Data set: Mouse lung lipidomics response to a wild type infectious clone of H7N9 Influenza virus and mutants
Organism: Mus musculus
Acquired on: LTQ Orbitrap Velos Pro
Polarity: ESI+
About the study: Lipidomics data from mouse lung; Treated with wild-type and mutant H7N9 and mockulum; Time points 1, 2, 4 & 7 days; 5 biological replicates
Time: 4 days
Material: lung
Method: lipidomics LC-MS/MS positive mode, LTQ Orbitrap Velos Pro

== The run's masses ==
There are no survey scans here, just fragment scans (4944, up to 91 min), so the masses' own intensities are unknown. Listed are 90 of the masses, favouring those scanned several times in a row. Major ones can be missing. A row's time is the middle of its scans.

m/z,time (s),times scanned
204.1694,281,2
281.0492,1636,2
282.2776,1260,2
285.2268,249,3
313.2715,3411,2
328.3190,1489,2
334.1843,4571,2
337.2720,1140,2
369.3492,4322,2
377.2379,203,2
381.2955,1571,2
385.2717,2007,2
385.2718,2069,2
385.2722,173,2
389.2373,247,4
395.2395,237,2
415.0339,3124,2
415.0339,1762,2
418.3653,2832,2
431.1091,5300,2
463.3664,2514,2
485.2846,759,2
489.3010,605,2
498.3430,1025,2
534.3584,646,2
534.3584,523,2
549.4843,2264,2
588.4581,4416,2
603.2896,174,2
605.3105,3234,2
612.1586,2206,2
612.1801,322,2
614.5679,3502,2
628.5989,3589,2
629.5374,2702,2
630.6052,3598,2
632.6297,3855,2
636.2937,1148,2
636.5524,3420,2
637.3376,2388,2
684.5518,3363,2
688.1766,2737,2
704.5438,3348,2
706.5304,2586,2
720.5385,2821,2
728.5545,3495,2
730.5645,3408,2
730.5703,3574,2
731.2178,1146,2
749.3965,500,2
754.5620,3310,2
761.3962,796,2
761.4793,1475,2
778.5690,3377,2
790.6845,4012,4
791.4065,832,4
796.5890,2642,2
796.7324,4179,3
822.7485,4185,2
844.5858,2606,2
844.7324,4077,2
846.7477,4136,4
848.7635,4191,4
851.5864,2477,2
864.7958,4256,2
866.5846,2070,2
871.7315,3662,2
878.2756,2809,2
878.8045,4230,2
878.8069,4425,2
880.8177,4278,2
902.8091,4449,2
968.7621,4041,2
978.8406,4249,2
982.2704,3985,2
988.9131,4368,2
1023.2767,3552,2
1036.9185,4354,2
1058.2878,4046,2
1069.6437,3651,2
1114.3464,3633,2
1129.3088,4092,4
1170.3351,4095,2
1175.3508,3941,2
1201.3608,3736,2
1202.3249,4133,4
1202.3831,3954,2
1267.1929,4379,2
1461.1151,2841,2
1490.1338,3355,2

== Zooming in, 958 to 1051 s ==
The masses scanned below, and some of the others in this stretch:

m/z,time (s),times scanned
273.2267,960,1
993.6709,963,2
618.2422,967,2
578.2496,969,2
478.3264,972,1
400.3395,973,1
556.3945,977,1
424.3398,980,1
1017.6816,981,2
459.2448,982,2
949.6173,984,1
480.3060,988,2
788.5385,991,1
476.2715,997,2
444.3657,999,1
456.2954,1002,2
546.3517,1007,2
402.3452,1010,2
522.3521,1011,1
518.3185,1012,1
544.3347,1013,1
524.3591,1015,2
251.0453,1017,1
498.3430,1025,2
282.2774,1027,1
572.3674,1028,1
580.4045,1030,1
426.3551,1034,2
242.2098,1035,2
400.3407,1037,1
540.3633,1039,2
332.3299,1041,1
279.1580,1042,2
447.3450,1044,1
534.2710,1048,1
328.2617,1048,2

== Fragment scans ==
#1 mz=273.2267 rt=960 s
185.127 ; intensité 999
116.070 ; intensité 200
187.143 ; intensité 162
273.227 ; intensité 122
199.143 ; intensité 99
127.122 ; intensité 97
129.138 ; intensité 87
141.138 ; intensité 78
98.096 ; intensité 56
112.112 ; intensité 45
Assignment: Assigned ions: 185.127 C9H17N2O2+, 116.070 C5H10NO2+. Likely formula C13H28N4O2 ([M+H]+, ion C13H29N4O2+). Confidence 0.70.

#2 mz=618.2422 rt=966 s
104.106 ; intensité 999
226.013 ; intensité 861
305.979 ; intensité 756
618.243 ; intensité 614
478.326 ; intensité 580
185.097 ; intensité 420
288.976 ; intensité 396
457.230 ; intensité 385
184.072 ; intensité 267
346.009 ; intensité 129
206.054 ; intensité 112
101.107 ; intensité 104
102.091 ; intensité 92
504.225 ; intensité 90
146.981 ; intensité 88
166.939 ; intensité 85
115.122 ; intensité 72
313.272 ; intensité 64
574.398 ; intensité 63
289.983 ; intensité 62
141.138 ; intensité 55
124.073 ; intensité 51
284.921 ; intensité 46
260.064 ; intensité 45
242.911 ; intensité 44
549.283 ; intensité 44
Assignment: Low-mass fragments fit 141.138 C8H17N2+, 115.122 C6H15N2+, 104.106 C5H14NO+, 102.091 C5H12NO+, 101.107 C5H13N2+.

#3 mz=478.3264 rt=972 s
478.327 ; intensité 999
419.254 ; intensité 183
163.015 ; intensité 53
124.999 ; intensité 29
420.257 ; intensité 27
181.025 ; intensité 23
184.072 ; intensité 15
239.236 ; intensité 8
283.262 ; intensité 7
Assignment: Fragment formulas: 419.254 C21H40O6P+, 163.015 C5H8O4P+. The ion is C24H49NO6P+. Confidence 0.99.

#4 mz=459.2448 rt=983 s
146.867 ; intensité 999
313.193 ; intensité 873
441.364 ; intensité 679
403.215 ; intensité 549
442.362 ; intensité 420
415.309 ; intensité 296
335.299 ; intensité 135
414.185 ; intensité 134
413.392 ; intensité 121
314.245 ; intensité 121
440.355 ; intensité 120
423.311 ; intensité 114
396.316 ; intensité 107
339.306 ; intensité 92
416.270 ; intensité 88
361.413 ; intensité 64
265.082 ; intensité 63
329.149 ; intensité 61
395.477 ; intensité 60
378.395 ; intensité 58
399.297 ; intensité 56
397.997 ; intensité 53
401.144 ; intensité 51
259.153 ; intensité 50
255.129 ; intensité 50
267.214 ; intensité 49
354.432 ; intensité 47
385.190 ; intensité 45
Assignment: Tentative composition C21H41NaO7P+. This scan alone may not settle the call.

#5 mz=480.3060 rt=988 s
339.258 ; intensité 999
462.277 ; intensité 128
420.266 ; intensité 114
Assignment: Tentative composition C23H47NO7P+. This scan alone may not settle the call.

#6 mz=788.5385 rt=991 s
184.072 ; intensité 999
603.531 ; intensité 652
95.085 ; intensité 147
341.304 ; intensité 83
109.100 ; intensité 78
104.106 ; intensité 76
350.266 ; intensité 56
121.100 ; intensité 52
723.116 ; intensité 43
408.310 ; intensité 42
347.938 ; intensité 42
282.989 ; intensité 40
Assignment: Peaks explained: 603.531 C39H71O4+, 95.085 C7H11+. [M+H]+ of PS 36:2, C42H78NO10P (rule-based lipid annotation). Only the total of carbons and double bonds is known.

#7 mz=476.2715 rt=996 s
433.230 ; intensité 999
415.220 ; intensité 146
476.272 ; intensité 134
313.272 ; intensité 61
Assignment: Assigned product ions: 433.230 C19H39NaO7P+, 415.220 C19H37NaO6P+, 313.272 C19H37O3+. Likely formula C21H44NO7P ([M+Na]+, ion C21H44NNaO7P+). Confidence 0.99. Class: Glycerophospholipids.

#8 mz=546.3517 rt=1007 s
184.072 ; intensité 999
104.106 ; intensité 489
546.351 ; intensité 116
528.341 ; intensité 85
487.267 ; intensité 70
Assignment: Assigned ions: 528.341 C28H51NO6P+, 184.072 C5H15NO4P+, 104.106 C5H14NO+. LPC 20:3, C28H52NO7P, [M+H]+; lysophosphatidylcholine by its class-specific fragments. The chain is known only by its carbons and double bonds.

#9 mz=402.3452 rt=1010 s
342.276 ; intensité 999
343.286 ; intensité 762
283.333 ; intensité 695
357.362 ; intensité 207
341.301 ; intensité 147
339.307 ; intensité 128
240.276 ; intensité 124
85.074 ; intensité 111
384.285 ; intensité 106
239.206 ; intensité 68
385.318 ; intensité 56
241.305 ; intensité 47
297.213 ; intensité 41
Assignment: Tentative composition C25H44N3O+. Confidence 0.65.

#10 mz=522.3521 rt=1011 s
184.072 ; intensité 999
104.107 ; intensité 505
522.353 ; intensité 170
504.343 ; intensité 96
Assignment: Fragments are those of a lysophosphatidylcholine. Mass fits LPC 18:1, C26H52NO7P, as [M+H]+.

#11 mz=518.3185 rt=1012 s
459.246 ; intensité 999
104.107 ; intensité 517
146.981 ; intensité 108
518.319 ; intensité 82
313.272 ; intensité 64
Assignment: Fragments: 459.246 C21H41NaO7P+, 313.272 C19H37O3+, 146.981 C2H5NaO4P+, 104.107 C5H14NO+. [M+Na]+ of LPC 16:0, C24H50NO7P. Confidence 0.97.

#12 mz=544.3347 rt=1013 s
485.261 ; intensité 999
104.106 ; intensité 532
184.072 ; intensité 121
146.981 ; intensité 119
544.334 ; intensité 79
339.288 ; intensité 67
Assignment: Comes out with scan 10, and together they fit one molecule, C26H52NO7P, as [M+H]+ there and [M+Na]+ here. Peaks explained: 485.261 C23H43NaO7P+, 339.288 C21H39O3+, 146.981 C2H5NaO4P+, 104.106 C5H14NO+. LPC 18:1, C26H52NO7P, [M+Na]+ (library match). The chain is known only by its carbons and double bonds. (lysophosphatidylcholine)

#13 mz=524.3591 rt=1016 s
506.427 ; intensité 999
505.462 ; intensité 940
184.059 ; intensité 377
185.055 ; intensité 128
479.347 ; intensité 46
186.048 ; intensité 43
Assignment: Tentative composition C26H53NO7P+. What was isolated is the M+2 isotope of that ion.

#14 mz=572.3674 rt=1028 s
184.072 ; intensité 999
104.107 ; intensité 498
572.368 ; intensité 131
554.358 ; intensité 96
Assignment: Peaks explained: 554.358 C30H53NO6P+, 184.072 C5H15NO4P+, 104.107 C5H14NO+. LPC 22:4, C30H54NO7P, [M+H]+; lysophosphatidylcholine by its class-specific fragments.

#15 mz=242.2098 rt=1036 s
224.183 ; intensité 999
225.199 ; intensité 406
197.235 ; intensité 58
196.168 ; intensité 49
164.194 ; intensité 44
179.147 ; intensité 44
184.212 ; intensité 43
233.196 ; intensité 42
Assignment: Tentative composition C14H28NO2+. Much of the strong signal is not assigned to this ion.

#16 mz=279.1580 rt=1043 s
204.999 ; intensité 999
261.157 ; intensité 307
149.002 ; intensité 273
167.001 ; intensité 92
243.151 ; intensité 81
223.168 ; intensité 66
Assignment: The ion is C16H23O4+. This scan alone may not settle the call. Much of the strong signal is not assigned to this ion.

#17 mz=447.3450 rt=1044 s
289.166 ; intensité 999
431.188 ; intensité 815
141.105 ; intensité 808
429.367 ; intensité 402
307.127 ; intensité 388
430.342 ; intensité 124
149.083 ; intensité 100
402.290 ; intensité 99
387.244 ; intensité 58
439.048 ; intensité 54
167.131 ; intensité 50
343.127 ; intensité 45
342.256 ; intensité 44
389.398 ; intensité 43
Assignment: Tentative composition C28H47O4+. This scan alone may not settle the call. Much of the strong signal is not assigned to this ion.

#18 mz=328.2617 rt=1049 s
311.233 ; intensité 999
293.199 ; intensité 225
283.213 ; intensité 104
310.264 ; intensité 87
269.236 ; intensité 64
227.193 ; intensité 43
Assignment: Tentative composition C22H34NO+. This scan alone may not settle the call.

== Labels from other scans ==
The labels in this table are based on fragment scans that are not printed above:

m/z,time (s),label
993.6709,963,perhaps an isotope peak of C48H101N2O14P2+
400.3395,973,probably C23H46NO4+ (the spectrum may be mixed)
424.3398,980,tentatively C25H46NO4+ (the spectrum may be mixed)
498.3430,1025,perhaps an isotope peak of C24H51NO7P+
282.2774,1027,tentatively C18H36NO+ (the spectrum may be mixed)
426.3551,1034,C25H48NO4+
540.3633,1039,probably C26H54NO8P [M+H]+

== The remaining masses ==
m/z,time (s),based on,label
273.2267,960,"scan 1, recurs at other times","probably C13H28N4O2 [M+H]+ (perhaps background, or a peak's tail)"
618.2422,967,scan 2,not assigned
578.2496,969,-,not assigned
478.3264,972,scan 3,C24H49NO6P+
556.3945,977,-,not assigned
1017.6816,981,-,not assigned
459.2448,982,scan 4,tentatively C21H41NaO7P+
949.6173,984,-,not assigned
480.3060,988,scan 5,tentatively C23H47NO7P+
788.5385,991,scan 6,"PS 36:2, C42H78NO10P [M+H]+"
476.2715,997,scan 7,probably C21H44NO7P [M+Na]+
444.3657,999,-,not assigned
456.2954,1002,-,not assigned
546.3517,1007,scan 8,"LPC 20:3, C28H52NO7P [M+H]+"
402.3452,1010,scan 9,tentatively C25H44N3O+
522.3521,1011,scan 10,"LPC 18:1, C26H52NO7P [M+H]+"
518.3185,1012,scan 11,"LPC 16:0, C24H50NO7P [M+Na]+"
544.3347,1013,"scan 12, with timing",probably [M+Na]+ of the molecule that gives 522.3521 (LPC 18:1)
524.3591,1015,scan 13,perhaps an isotope peak of C26H53NO7P+
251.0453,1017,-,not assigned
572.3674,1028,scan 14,"LPC 22:4, C30H54NO7P [M+H]+"
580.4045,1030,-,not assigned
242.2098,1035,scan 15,tentatively C14H28NO2+ (the spectrum may be mixed)
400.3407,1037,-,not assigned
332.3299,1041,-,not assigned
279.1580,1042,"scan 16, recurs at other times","probably C16H23O4+ (the spectrum may be mixed) (perhaps background, or a peak's tail)"
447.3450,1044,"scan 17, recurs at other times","tentatively C28H47O4+ (the spectrum may be mixed) (perhaps background, or a peak's tail)"
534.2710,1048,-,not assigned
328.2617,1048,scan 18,tentatively C22H34NO+

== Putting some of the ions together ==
- At 1011 s, 2 masses probably come from one molecule, LPC 18:1 (C26H52NO7P): 522.3521 [M+H]+ and 544.3347 [M+Na]+.